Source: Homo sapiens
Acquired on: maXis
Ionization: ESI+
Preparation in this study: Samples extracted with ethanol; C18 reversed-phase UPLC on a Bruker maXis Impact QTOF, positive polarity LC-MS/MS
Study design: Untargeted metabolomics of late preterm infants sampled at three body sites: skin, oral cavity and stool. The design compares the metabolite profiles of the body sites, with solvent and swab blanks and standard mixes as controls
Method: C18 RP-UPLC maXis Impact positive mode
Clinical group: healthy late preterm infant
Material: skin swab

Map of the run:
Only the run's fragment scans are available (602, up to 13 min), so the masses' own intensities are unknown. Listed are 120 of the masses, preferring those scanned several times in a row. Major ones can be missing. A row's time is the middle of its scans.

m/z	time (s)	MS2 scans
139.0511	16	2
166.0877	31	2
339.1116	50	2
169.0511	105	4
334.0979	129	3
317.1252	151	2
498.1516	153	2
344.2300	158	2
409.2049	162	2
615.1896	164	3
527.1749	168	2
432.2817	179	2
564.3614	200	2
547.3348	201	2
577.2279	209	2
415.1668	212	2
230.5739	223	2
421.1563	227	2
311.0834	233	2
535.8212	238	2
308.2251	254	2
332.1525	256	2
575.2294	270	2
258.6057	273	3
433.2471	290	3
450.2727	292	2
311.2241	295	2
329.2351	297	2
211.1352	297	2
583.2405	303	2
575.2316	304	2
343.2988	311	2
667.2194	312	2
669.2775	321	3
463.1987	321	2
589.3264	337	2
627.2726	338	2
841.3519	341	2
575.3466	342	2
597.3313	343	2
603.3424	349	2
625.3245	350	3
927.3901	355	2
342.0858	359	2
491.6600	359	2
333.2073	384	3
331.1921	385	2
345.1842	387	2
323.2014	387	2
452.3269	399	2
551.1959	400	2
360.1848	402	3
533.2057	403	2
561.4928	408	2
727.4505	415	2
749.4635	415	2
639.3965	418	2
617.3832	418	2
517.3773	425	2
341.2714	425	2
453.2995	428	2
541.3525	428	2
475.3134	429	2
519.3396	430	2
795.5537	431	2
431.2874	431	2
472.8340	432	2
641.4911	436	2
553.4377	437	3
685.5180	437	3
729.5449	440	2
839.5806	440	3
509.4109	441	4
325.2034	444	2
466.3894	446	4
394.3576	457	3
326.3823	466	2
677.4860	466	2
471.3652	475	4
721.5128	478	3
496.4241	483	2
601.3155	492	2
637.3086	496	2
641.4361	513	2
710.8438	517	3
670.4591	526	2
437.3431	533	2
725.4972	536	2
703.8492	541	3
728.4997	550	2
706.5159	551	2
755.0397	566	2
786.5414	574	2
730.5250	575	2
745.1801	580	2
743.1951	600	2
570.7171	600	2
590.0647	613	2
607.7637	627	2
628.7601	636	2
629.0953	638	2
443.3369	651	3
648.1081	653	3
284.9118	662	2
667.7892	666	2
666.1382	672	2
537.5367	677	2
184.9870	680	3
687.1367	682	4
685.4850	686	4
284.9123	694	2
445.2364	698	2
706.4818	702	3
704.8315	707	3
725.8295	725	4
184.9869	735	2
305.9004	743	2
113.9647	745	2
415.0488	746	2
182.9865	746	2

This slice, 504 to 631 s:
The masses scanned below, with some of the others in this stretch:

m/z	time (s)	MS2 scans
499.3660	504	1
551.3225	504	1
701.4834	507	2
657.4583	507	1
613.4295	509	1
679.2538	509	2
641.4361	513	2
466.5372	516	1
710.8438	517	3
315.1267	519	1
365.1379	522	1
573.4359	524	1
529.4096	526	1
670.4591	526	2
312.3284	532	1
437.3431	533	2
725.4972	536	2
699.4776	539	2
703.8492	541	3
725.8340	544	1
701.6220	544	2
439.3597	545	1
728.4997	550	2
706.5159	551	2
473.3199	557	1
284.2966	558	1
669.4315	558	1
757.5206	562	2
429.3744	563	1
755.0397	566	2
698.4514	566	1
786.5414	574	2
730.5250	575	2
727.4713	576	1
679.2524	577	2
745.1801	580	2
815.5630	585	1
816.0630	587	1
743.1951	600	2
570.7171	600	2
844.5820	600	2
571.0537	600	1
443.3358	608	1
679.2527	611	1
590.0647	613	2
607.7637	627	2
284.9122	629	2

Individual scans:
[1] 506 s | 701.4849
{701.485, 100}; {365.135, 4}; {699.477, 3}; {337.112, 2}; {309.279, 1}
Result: Tentative composition C36H70NaO11+. A better scan would help confirm this.

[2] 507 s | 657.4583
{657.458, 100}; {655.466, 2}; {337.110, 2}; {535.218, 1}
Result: Composition C34H66NaO10+; not identified further. A better scan would help confirm this.

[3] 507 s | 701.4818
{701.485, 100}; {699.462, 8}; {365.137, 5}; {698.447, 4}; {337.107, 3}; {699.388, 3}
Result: Tentative composition C36H70NaO11+. A better scan would help confirm this.

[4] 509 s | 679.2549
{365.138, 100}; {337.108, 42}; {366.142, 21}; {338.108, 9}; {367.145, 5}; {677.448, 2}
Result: Candidate ion formulas, none certain: C40H39O10+ 0.24.

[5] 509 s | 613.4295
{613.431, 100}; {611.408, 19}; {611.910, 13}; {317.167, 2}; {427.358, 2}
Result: Composition C32H62NaO9+; not identified further. Another ion of the same compound would help confirm this.

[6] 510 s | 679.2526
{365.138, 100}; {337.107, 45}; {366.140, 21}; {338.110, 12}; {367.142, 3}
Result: Candidate ion formulas, none certain: C40H39O10+ 0.21.

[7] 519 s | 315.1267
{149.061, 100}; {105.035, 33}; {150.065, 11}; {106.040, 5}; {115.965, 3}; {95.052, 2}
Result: [M+H]+ of C18H18O5; probably Diethylene glycol dibenzoate, O=C(OCCOCCOC(=O)c1ccccc1)c1ccccc1 or a near isomer. (p = 0.89).
Peak assignments: m/z 105.035 C7H5O+; m/z 149.061 C9H9O2+ (C9H10O3 lost)
Ranked candidates for C18H18O5 [M+H]+: Diethylene glycol dibenzoate, O=C(OCCOCCOC(=O)c1ccccc1)c1ccccc1 0.45; something else 0.55

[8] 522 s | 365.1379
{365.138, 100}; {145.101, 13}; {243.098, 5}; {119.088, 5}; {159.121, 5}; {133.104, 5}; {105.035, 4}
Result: Tentative composition C20H22NaO5+. A better scan would help confirm this. (p = 0.82).
Peak assignments: m/z 105.035 C7H5O+; m/z 145.101 C11H13+; m/z 243.098 C13H16NaO3+ (C7H6O2 lost); m/z 365.138 C20H22NaO5+ (precursor)

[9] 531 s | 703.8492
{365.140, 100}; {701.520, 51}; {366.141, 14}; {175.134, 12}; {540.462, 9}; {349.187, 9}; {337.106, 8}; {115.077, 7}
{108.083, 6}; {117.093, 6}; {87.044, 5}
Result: Small ions: 117.093 C6H13O2+, 115.077 C6H11O2+, 87.044 C4H7O2+.

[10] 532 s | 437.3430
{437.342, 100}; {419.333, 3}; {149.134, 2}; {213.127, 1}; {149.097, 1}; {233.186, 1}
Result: Tentative composition C30H45O2+. (p = 0.68).
Peak assignments: m/z 149.097 C10H13O+; m/z 149.134 C11H17+; m/z 213.127 C15H17O+; m/z 419.333 C30H43O+ (H2O lost); m/z 437.342 C30H45O2+ (precursor)

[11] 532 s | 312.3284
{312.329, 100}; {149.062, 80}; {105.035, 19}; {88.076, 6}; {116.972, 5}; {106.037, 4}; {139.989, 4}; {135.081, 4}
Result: Composition C20H42NO+; not identified further. A better scan would help confirm this.

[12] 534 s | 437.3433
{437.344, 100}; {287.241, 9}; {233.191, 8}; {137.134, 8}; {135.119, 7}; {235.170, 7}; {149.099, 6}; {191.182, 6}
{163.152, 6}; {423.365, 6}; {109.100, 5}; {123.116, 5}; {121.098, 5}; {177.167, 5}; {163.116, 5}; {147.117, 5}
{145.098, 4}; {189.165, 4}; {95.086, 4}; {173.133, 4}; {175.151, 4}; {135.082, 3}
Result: Tentative composition C30H45O2+. (p = 0.90).
Peak assignments: m/z 95.086 C7H11+; m/z 109.100 C8H13+; m/z 123.116 C9H15+; m/z 135.082 C9H11O+; m/z 135.119 C10H15+; m/z 137.134 C10H17+; m/z 147.117 C11H15+; m/z 173.133 C13H17+; m/z 189.165 C14H21+; m/z 191.182 C14H23+; m/z 233.191 C16H25O+; m/z 235.170 C15H23O2+; m/z 287.241 C20H31O+ (C10H14O lost); m/z 437.344 C30H45O2+ (precursor)

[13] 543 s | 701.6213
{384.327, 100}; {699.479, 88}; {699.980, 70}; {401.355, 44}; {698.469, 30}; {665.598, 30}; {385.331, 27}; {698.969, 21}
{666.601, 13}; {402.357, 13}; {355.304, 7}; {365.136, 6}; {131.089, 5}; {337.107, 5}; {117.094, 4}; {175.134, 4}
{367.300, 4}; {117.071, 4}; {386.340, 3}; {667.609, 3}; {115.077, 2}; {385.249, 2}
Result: Tentative composition C44H81N2O4+.

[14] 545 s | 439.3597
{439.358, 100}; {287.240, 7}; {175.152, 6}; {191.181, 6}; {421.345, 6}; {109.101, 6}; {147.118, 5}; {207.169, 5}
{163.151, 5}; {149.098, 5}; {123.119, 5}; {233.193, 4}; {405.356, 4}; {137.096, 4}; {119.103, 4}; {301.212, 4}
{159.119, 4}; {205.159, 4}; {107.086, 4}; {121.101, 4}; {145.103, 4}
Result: Tentative composition C30H47O2+. (p = 0.77).
Peak assignments: m/z 107.086 C8H11+; m/z 109.101 C8H13+; m/z 121.101 C9H13+; m/z 137.096 C9H13O+; m/z 145.103 C11H13+; m/z 147.118 C11H15+; m/z 149.098 C10H13O+; m/z 159.119 C12H15+; m/z 191.181 C14H23+; m/z 205.159 C14H21O+; m/z 233.193 C16H25O+; m/z 287.240 C20H31O+ (C10H16O lost); m/z 421.345 C30H45O+ (H2O lost); m/z 439.358 C30H47O2+ (precursor)

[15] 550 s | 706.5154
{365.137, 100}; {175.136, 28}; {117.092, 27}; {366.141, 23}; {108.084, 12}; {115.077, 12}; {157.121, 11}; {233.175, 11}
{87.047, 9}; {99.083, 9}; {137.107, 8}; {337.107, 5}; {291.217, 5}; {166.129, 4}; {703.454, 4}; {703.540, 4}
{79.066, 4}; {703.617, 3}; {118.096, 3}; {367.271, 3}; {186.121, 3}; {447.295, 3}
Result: Tentative composition C41H73NO6P+. Another ion of the same compound would help confirm this.

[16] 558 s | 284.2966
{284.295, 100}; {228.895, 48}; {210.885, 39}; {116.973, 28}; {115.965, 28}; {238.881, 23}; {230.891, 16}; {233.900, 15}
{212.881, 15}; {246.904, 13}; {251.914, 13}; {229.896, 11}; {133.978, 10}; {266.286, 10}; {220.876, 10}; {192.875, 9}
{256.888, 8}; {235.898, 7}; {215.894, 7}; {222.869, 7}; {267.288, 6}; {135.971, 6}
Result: Composition C18H38NO+; not identified further. A better scan would help confirm this. Some main peaks are unassigned, so the spectrum may be mixed.

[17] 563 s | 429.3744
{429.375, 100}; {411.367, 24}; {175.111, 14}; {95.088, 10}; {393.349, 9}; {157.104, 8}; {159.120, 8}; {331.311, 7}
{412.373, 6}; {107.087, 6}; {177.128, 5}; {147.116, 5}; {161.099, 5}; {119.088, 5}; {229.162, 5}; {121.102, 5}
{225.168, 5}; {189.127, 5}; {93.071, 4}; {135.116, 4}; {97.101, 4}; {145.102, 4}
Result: Ion C29H49O2+, likely [M+H]+ of C29H48O2; structure open. (p = 0.84). Class: Steroids and steroid derivatives.
Peak assignments: m/z 93.071 C7H9+; m/z 95.088 C7H11+; m/z 97.101 C7H13+; m/z 107.087 C8H11+; m/z 121.102 C9H13+; m/z 135.116 C10H15+; m/z 145.102 C11H13+; m/z 147.116 C11H15+; m/z 175.111 C12H15O+; m/z 177.128 C12H17O+; m/z 189.127 C13H17O+; m/z 393.349 C29H45+ (2 H2O lost); m/z 411.367 C29H47O+ (H2O lost); m/z 429.375 C29H49O2+ (precursor)
Ranked candidates for C29H48O2 [M+H]+: CCC(CCC(C)C1CCC2C3C(=O)C=C4CC(O)CCC4(C)C3CCC12C)C(C)C 0.23; 6alpha-hydroxystigmast-4-en-3-one, CCC(CCC(C)C1CCC2C3CC(O)C4=CC(=O)CCC4(C)C3CCC12C)C(C)C 0.10; CCC(CCC(C)C1CCC2C3C(C=O)=C4CC(O)CCC4(C)C3CCC12C)C(C)C 0.05; something else 0.62

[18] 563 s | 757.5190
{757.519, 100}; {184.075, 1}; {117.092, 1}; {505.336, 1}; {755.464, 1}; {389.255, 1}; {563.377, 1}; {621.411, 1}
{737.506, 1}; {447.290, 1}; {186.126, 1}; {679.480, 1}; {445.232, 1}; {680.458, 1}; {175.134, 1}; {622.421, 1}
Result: Tentative composition C42H75N2NaO6P+. Another ion of the same compound would help confirm this. (p = 0.81).
Peak assignments: m/z 117.092 C6H13O2+; m/z 679.480 C36H69N2NaO6P+ (C6H6 lost); m/z 757.519 C42H75N2NaO6P+ (precursor)

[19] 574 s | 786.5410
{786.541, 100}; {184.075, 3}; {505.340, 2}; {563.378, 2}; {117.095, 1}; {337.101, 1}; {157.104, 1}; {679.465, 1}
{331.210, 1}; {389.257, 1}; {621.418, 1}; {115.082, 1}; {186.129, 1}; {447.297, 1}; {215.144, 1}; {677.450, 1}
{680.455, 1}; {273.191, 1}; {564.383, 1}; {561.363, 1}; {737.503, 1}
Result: Tentative composition C44H78NNaO7P+. Another ion of the same compound would help confirm this. (p = 0.77).
Peak assignments: m/z 186.129 C13H16N+; m/z 215.144 C15H19O+; m/z 786.541 C44H78NNaO7P+ (precursor)

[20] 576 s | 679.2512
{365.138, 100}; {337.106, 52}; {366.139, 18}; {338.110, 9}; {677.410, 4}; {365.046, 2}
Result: Candidate ion formulas, none certain: C40H39O10+ 0.11.

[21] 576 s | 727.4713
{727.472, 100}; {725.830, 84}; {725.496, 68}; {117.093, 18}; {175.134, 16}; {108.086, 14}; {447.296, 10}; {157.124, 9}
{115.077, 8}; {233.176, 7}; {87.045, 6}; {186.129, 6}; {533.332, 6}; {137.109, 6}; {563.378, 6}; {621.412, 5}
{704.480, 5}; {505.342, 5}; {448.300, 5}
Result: Small ions: 137.109 C8H13N2+, 117.093 C6H13O2+, 87.045 C4H7O2+.

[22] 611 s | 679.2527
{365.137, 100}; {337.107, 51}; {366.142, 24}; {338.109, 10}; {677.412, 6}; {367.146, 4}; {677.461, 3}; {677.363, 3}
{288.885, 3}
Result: Candidate ion formulas, none certain: C40H39O10+ 0.23.

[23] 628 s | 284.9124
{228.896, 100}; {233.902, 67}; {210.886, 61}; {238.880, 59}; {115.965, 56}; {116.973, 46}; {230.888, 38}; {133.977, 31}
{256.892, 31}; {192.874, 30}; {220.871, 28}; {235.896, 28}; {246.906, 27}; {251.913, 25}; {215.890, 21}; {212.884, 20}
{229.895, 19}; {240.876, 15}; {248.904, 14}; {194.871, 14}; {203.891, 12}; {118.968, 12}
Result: Reads as inorganic or metal-containing ion. (p = 0.80)

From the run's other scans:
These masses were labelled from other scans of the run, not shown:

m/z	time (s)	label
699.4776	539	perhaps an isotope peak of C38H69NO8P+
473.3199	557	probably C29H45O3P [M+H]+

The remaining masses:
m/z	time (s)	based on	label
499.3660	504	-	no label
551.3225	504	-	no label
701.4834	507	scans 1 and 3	tentatively C36H70NaO11+
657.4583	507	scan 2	probably C34H66NaO10+
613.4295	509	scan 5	probably C32H62NaO9+
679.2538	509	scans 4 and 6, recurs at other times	no label (perhaps background, or a peak's tail)
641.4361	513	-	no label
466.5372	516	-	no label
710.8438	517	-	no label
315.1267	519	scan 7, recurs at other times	likely Diethylene glycol dibenzoate or an isomer, C18H18O5 [M+H]+, usually a lab contaminant (perhaps background, or a peak's tail)
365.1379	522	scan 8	tentatively C20H22NaO5+
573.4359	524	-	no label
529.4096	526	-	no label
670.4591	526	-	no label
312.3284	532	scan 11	probably C20H42NO+
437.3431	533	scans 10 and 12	tentatively C30H45O2+
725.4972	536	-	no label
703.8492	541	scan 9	no label
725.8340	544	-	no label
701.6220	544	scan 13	tentatively C44H81N2O4+
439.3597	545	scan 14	tentatively C30H47O2+
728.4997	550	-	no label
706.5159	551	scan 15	tentatively C41H73NO6P+
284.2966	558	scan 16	probably C18H38NO+ (the spectrum may be mixed)
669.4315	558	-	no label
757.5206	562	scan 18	tentatively C42H75N2NaO6P+
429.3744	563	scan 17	probably C29H48O2 [M+H]+
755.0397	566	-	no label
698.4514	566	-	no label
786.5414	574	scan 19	tentatively C44H78NNaO7P+
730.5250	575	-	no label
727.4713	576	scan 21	no label
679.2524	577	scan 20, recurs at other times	no label (perhaps background, or a peak's tail)
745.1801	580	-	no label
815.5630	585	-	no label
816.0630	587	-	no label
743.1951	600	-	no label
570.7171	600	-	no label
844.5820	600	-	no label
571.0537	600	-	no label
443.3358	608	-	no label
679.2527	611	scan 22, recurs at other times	no label (perhaps background, or a peak's tail)
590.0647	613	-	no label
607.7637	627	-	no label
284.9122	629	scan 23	probably an inorganic or metal-containing ion